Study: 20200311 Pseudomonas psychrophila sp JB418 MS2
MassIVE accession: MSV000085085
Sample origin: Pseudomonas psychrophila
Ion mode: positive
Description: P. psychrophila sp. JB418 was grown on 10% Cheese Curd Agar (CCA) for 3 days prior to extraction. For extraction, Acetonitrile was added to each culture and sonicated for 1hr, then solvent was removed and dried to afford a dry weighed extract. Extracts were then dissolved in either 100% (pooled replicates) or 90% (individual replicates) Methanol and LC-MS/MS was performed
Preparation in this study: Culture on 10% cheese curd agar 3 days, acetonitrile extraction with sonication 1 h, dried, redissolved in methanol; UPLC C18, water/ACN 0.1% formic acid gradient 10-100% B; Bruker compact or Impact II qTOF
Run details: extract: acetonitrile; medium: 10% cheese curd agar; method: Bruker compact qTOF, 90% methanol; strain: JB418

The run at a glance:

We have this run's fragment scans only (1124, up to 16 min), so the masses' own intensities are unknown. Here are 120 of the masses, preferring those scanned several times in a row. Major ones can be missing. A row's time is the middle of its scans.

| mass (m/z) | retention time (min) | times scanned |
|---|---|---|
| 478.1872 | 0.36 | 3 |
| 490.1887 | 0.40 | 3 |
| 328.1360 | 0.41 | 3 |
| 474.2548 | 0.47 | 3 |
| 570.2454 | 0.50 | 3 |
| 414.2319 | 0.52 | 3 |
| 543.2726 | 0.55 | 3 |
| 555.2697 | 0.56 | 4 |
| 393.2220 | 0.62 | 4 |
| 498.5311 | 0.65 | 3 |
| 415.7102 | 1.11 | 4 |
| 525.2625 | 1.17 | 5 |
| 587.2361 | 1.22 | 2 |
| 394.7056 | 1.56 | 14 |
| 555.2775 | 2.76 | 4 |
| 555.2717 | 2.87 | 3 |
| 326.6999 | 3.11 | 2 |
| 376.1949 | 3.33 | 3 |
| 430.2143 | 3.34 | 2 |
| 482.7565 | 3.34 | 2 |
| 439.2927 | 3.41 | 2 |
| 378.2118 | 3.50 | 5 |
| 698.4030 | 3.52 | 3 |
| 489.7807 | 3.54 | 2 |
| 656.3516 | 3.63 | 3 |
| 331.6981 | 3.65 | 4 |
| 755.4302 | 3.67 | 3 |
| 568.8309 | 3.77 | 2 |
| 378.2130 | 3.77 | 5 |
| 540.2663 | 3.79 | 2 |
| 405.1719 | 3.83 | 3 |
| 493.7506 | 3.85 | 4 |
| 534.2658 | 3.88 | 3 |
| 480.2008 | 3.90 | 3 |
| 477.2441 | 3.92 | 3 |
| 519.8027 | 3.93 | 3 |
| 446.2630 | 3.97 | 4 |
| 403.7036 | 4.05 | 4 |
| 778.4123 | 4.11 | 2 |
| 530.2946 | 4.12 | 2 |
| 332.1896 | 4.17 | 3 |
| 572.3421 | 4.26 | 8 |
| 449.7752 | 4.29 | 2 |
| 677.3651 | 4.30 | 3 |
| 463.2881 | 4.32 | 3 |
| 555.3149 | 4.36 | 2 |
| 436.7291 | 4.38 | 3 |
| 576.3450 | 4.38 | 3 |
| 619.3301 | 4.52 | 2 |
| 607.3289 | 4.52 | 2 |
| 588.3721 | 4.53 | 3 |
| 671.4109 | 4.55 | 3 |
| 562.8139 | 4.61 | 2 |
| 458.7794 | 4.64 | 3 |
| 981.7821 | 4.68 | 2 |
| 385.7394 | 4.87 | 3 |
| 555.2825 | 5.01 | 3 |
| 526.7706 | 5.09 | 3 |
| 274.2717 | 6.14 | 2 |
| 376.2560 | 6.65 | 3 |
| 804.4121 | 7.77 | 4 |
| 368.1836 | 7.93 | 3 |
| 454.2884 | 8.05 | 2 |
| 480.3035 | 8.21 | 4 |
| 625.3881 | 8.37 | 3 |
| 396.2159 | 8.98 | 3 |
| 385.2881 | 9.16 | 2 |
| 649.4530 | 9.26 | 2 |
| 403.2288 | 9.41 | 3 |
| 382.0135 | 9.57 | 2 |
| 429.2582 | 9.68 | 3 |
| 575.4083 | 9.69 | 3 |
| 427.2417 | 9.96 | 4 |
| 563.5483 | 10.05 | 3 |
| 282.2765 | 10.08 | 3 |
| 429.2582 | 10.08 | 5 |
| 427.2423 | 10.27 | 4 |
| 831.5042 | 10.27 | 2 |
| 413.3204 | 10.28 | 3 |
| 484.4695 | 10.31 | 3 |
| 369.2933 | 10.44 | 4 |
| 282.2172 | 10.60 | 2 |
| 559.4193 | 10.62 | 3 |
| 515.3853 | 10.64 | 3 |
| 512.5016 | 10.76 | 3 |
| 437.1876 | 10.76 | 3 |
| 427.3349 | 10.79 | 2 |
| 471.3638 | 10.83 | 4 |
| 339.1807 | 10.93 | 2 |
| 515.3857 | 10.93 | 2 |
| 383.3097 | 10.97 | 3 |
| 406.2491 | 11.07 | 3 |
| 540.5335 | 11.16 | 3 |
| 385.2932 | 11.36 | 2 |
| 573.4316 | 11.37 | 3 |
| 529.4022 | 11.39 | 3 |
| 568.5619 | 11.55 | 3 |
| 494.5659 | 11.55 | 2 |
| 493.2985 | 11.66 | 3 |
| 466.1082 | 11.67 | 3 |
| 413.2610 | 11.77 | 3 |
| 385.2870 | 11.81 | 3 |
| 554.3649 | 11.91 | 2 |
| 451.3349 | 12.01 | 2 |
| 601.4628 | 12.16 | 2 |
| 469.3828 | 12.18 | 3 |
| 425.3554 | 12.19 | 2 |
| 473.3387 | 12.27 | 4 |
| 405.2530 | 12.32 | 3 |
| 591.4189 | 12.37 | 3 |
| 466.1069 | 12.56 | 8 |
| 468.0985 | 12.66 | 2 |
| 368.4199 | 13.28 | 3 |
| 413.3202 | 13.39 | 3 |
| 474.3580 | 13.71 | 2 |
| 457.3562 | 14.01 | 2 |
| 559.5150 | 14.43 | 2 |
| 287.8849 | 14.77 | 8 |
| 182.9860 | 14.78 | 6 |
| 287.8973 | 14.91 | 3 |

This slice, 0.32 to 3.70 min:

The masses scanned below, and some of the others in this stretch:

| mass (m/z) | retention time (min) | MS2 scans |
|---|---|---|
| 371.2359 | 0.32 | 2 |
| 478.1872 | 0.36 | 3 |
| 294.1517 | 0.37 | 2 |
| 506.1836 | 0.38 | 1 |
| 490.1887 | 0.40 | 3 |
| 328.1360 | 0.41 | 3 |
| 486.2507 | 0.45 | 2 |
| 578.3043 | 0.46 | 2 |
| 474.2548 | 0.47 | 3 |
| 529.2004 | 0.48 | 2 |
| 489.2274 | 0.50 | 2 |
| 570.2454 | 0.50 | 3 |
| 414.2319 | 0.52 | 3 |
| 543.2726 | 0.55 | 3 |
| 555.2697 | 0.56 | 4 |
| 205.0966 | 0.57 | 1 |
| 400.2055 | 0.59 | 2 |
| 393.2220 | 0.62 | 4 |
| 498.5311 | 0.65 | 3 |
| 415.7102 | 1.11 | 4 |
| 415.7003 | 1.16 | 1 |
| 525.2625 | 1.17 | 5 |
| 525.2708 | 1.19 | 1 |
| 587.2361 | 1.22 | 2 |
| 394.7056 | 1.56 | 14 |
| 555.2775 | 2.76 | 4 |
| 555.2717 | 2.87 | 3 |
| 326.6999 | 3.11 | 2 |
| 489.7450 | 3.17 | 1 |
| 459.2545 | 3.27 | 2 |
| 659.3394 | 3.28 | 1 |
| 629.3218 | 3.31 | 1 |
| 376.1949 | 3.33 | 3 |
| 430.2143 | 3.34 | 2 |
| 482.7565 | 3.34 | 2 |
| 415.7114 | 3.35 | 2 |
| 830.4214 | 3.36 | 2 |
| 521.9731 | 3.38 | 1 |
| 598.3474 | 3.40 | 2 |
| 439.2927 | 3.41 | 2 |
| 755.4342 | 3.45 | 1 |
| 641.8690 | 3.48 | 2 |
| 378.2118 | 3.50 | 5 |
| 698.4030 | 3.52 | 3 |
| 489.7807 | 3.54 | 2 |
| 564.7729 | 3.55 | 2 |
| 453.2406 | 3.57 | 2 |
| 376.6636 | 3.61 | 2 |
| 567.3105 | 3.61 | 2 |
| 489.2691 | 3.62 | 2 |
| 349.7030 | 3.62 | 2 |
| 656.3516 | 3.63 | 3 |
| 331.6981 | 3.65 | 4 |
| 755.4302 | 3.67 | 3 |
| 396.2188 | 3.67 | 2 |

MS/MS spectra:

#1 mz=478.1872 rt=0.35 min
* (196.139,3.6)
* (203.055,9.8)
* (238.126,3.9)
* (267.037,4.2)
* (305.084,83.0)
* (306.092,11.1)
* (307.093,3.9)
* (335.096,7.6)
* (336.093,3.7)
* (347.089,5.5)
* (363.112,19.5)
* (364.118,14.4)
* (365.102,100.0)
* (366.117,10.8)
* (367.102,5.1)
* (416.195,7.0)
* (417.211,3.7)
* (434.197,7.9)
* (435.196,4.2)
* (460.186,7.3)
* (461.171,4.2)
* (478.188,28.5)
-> C18H33NNaO12+; most likely C18H33NO12 as [M+Na]+. No structure assigned. This scan alone may not settle the call.
Annotated peaks:
- 203.055 C8H11O6+
- 305.084 C10H18NaO9+
- 434.197 C17H33NNaO10+
- 478.188 precursor

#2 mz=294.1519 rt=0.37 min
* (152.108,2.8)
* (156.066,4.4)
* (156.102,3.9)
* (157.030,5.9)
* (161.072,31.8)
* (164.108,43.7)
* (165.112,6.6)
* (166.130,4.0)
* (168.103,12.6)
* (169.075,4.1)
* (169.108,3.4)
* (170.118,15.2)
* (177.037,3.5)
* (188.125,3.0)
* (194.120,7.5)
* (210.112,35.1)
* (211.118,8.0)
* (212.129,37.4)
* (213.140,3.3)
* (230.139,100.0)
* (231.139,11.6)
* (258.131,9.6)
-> Low-mass fragments fit 170.118 C9H16NO2+, 164.108 C10H14NO+.

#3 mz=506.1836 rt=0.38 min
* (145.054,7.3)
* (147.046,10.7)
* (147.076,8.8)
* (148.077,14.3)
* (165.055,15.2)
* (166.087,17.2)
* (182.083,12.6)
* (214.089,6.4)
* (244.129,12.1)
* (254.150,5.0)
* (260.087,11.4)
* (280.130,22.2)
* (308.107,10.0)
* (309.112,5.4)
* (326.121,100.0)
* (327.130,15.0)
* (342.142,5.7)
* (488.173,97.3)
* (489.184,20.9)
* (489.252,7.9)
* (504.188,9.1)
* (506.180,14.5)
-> Mass differences fit H2O to 488.173, C6H12O6 to 326.121. Low-mass fragments fit 166.087 C9H12NO2+, 147.076 C5H11N2O3+.

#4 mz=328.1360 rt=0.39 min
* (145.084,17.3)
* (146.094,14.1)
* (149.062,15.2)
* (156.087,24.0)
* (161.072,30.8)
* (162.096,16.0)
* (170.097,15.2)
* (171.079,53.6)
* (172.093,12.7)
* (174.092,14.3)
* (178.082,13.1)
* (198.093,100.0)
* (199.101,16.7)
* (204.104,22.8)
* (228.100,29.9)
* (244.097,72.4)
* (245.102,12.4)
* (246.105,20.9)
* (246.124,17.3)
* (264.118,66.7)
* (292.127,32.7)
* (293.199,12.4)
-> Mass differences fit CH2O2 + H2O to 264.118. Low-mass fragments fit 170.097 C12H12N+.

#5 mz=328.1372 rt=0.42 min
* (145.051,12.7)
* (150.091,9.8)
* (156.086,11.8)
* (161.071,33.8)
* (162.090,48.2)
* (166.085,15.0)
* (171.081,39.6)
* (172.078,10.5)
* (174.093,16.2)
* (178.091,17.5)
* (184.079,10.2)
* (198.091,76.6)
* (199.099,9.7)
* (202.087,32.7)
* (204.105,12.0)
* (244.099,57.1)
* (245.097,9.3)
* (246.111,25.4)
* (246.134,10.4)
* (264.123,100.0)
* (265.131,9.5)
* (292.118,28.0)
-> C15H22NO7+; most likely C15H21NO7 as [M+H]+. No structure assigned.
Annotated peaks:
- 150.091 C9H12NO+
- 162.090 C10H12NO+
- 166.085 C9H12NO2+
- 171.081 C12H11O+
- 198.091 C13H12NO+
- 202.087 C12H12NO2+
- 246.111 C14H16NO3+
- 246.134 C11H20NO5+
- 264.123 C14H18NO4+
- 292.118 C15H18NO5+

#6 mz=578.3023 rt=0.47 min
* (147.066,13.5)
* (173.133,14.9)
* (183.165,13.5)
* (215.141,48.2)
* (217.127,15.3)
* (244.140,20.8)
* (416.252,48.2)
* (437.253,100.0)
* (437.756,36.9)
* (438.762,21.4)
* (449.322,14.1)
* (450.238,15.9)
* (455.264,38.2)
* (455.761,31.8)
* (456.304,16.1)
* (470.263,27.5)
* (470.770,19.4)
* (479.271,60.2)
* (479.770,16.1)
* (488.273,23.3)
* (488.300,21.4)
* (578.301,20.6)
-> Low-mass fragments fit 173.133 C13H17+.

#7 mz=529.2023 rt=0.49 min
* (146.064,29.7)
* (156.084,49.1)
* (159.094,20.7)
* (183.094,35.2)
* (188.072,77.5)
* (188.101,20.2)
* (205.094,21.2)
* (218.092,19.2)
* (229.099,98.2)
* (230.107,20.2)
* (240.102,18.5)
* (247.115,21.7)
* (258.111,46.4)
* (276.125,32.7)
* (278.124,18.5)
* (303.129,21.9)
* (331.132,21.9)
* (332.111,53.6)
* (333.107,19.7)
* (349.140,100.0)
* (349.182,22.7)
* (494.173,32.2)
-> Mass differences fit C6H12O6 to 349.140, C12H20O10 to 205.094.

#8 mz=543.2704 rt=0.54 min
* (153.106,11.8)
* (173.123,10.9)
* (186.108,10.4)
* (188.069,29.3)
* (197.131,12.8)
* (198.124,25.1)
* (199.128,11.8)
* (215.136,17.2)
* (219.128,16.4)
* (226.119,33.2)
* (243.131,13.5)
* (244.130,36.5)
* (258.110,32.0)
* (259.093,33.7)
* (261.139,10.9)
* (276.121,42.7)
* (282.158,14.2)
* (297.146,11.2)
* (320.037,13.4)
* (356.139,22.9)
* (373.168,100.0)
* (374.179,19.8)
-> Unknown.

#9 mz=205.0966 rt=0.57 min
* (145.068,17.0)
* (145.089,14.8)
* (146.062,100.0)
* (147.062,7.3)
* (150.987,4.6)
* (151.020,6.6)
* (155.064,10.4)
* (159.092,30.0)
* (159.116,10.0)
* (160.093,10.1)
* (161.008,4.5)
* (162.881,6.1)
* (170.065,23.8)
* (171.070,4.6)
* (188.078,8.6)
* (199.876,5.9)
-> C11H13N2O2+; most likely C11H12N2O2 as [M+H]+. No structure assigned. Some main peaks are unassigned, so the spectrum may be mixed.

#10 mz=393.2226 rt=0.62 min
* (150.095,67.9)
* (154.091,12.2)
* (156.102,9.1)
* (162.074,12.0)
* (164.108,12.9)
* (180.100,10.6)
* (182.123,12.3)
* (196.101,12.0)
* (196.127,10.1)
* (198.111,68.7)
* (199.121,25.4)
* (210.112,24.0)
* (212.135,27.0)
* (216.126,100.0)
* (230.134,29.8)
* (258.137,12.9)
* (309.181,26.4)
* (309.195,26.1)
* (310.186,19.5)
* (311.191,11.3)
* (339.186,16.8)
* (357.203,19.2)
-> Low-mass fragments fit 164.108 C10H14NO+.

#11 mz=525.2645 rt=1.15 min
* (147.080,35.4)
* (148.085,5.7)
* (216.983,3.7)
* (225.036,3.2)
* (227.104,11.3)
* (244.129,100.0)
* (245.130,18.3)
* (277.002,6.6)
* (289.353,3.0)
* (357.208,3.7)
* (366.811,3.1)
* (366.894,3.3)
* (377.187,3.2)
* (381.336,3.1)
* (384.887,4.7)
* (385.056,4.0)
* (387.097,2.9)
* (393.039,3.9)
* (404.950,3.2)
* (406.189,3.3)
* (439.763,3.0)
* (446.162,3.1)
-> C23H37N6O8+; most likely C23H36N6O8 as [M+H]+. No structure assigned. Likely class: Polypeptides.
Candidates for C23H36N6O8 [M+H]+, with the chance of each:
- CC(C)CC(NC(=O)CNC(=O)C1CCC(=O)N1)C(=O)N1CCCC1C(=O)NC(CCC(N)=O)C(=O)O (in silico): 0.06
- CCC(C)C(NC(=O)CNC(=O)C1CCC(=O)N1)C(=O)N1CCCC1C(=O)NC(CCC(N)=O)C(=O)O (in silico): 0.04
- none of these: 0.90
Annotated peaks:
- 147.080 C10H11O+
- 244.129 C10H18N3O4+
- 245.130 C14H17N2O2+

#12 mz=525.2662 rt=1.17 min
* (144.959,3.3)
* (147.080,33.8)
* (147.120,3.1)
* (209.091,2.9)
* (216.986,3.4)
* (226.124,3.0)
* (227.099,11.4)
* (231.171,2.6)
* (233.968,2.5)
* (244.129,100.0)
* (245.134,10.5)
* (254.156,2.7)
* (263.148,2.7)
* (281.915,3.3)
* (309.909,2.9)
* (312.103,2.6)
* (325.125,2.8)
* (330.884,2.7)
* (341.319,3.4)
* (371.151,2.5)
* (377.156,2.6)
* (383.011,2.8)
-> C23H37N6O8+; most likely C23H36N6O8 as [M+H]+. No structure assigned. Likely class: Polypeptides.
Candidates for C23H36N6O8 [M+H]+, with the chance of each:
- CC(C)CC(NC(=O)CNC(=O)C1CCC(=O)N1)C(=O)N1CCCC1C(=O)NC(CCC(N)=O)C(=O)O (in silico): 0.06
- CCC(C)C(NC(=O)CNC(=O)C1CCC(=O)N1)C(=O)N1CCCC1C(=O)NC(CCC(N)=O)C(=O)O (in silico): 0.04
- none of these: 0.90
Annotated peaks:
- 147.080 C10H11O+
- 227.099 C5H15N4O6+
- 244.129 C10H18N3O4+

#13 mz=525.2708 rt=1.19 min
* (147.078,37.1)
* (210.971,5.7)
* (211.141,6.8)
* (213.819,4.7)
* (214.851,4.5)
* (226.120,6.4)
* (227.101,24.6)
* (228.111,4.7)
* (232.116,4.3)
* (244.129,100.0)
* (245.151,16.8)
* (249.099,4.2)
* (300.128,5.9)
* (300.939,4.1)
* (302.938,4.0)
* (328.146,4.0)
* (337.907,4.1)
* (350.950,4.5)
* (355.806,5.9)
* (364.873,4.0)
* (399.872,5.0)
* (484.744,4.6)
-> C23H37N6O8+; most likely C23H36N6O8 as [M+H]+. No structure assigned. This scan alone may not settle the call.
Annotated peaks:
- 147.078 C8H9N3+•
- 211.141 C6H19N4O4+
- 244.129 C10H18N3O4+
- 249.099 C11H13N4O3+
- 300.128 C11H18N5O5+
- 328.146 C9H22N5O8+

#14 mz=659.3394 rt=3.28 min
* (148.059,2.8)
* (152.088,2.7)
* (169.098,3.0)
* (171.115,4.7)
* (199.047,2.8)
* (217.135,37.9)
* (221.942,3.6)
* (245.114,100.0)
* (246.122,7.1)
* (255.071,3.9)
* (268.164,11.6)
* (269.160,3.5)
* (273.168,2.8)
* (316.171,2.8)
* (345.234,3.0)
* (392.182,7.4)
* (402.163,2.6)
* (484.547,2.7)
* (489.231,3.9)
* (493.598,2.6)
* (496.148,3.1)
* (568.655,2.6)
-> Likely CC(NC(=O)C(N)C(C)C)C(=O)N1CCCC1C(=O)NC(Cc1ccccc1)C(=O)N1CCCC1C(=O)NC(CCC(=O)O)C(=O)O or a close isomer (C32H46N6O9, [M+H]+). Likely class: Carboxylic acids and derivatives.
Annotated peaks:
- 217.135 C13H17N2O+
- 268.164 C13H22N3O3+
- 392.182 C19H26N3O6+

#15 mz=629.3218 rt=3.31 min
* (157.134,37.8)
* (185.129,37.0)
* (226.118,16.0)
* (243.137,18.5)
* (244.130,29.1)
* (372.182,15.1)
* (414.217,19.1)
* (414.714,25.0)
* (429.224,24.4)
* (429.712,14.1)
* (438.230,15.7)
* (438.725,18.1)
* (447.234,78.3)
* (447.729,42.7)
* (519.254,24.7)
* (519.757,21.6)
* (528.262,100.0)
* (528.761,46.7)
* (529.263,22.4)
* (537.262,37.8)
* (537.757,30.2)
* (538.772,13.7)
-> Low-mass fragments fit 157.134 C8H17N2O+.

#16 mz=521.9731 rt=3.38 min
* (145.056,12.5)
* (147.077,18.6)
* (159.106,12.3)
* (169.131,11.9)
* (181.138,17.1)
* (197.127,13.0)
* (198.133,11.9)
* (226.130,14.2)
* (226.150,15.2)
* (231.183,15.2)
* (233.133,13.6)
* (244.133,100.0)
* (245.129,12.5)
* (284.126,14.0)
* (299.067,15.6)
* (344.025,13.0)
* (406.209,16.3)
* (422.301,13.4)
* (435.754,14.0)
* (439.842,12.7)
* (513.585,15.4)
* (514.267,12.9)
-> No annotation.

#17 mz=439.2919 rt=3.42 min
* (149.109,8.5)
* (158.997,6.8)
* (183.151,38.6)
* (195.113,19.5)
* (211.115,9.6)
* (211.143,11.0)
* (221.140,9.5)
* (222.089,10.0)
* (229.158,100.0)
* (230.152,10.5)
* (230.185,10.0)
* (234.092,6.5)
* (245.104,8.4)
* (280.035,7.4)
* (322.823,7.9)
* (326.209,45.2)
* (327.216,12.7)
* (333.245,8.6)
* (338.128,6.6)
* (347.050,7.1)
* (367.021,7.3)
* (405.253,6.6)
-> Best ion formula, uncertain: C22H39N4O5+.
Annotated peaks:
- 195.113 C10H15N2O2+
- 211.143 C11H19N2O2+
- 229.158 C16H21O+
- 230.185 C11H24N3O2+
- 234.092 C16H12NO+

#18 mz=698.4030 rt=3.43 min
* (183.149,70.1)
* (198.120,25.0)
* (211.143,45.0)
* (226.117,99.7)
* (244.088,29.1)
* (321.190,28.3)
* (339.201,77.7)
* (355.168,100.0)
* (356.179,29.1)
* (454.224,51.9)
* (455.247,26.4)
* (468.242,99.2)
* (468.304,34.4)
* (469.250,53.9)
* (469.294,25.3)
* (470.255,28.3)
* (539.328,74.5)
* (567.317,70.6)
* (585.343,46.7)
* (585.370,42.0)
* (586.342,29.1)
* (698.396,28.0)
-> C32H56N7O10+; most likely C32H55N7O10 as [M+H]+. No structure assigned. This scan alone may not settle the call.
Annotated peaks:
- 183.149 C10H19N2O+
- 211.143 C11H19N2O2+
- 356.179 C11H26N5O8+
- 454.224 C15H32N7O9+
- 469.250 C18H37N4O10+
- 470.255 C16H36N7O9+
- 539.328 C23H47N4O10+
- 585.343 C30H45N6O6+
- 586.342 C27H48N5O9+

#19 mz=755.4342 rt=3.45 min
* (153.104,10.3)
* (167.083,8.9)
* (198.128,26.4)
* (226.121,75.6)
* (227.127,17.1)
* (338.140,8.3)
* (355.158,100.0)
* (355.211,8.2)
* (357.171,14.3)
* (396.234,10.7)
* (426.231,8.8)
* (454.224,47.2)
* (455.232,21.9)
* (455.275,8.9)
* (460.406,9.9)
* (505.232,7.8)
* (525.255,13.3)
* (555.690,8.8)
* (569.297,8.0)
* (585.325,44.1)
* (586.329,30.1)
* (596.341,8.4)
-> Best ion formula, uncertain: C34H59N8O11+. This scan alone may not settle the call.
Annotated peaks:
- 198.128 C14H16N+
- 454.224 C15H32N7O9+
- 455.232 C17H35N4O10+
- 505.232 C24H33N4O8+

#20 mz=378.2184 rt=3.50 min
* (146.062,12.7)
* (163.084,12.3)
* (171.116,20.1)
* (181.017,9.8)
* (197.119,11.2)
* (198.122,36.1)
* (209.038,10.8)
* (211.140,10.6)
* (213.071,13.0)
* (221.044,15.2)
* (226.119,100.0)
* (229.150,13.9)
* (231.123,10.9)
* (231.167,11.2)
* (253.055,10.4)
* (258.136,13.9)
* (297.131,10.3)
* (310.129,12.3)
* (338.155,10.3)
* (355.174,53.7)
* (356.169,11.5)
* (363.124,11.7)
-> Best ion formula, uncertain: C23H28N3O2+. Some main peaks are unassigned, so the spectrum may be mixed.

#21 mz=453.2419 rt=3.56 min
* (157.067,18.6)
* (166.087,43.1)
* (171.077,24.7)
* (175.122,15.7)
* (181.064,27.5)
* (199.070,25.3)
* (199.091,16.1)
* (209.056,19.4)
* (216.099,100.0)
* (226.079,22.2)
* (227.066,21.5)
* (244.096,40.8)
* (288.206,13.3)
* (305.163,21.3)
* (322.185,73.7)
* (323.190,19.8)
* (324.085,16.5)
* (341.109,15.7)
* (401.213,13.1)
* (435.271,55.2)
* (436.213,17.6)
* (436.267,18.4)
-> Mass differences fit NH3 to 436.213. Low-mass fragments fit 166.087 C9H12NO2+.

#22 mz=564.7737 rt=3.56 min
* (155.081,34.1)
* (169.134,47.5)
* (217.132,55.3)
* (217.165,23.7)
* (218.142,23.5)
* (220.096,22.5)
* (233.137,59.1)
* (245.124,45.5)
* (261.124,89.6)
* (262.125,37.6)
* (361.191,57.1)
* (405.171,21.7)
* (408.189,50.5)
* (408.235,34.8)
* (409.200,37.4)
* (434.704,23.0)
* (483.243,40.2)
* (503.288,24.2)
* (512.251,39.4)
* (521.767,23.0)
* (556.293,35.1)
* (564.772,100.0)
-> Mass differences fit HNCO to 521.767. Low-mass fragments fit 169.134 C9H17N2O+.

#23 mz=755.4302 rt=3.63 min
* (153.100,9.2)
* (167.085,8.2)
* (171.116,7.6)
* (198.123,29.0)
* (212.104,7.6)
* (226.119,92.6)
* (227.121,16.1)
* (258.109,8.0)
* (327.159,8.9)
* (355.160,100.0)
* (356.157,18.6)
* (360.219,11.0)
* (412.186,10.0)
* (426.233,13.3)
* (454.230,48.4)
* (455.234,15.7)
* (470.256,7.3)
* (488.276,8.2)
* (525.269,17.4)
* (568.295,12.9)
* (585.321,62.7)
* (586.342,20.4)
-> C34H59N8O11+; most likely C34H58N8O11 as [M+H]+. No structure assigned.
Annotated peaks:
- 167.085 C13H11+
- 171.116 C13H15+
- 198.123 C9H16N3O2+
- 226.119 C10H16N3O3+

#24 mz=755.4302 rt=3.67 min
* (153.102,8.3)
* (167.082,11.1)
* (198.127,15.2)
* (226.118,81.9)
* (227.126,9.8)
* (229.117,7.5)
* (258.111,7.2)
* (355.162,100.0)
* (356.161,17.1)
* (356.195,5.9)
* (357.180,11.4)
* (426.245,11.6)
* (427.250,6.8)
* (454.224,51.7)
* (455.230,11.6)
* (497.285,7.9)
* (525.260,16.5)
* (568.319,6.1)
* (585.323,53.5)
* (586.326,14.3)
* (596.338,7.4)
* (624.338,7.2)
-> C34H59N8O11+; most likely C34H58N8O11 as [M+H]+. No structure assigned.
Annotated peaks:
- 153.102 C8H13N2O+
- 167.082 C8H11N2O2+
- 198.127 C14H16N+
- 226.118 C10H16N3O3+
- 229.117 C10H17N2O4+
- 454.224 C15H32N7O9+
- 525.260 C18H37N8O10+
- 596.338 C27H46N7O8+

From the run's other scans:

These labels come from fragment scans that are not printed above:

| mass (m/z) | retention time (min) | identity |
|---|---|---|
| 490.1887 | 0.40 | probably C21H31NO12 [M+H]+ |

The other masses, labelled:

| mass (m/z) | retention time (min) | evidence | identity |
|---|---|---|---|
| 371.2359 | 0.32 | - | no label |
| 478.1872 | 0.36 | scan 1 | probably C18H33NO12 [M+Na]+ |
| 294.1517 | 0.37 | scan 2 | no label |
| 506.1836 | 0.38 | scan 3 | no label |
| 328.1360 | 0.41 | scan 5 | probably C15H21NO7 [M+H]+ |
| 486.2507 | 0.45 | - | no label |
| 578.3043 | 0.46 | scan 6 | no label |
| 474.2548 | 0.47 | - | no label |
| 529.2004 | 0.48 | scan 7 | no label |
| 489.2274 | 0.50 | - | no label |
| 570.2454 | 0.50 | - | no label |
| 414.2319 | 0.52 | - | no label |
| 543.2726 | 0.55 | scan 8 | no label |
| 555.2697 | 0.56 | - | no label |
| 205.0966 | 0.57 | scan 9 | probably C11H12N2O2 [M+H]+ (the spectrum may be mixed) |
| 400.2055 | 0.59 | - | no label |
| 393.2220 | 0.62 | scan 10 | no label |
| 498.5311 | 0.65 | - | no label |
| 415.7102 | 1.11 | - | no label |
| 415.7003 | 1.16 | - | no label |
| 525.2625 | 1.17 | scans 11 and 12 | probably C23H36N6O8 [M+H]+ |
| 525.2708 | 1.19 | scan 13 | probably C23H36N6O8 [M+H]+ |
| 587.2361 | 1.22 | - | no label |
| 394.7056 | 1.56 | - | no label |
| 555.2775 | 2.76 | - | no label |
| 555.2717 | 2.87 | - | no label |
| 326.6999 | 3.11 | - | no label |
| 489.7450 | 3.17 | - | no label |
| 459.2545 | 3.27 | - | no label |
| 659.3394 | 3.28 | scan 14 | likely CC(NC(=O)C(N)C(C)C)C(=O)N1CCCC1C(=O)NC(Cc1ccccc1)C(=O)N1CCCC1C(=O)NC(CCC(=O)O)C(=O)O or an isomer, C32H46N6O9 [M+H]+ |
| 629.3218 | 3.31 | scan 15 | no label |
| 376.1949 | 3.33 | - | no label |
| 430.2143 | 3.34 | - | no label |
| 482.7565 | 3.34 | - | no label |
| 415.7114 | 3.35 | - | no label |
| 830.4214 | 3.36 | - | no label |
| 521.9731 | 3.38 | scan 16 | no label |
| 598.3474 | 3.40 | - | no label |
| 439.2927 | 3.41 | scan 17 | tentatively C22H39N4O5+ |
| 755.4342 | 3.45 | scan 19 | tentatively C34H59N8O11+ |
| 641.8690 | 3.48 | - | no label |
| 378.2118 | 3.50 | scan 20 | tentatively C23H28N3O2+ (the spectrum may be mixed) |
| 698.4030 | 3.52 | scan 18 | probably C32H55N7O10 [M+H]+ |
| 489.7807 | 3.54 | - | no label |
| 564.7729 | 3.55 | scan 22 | no label |
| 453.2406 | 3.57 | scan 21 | no label |
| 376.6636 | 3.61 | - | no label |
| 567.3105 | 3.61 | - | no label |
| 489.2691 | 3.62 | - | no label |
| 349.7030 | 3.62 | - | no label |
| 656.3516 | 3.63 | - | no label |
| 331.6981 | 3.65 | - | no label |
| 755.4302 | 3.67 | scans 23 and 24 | probably C34H58N8O11 [M+H]+ |
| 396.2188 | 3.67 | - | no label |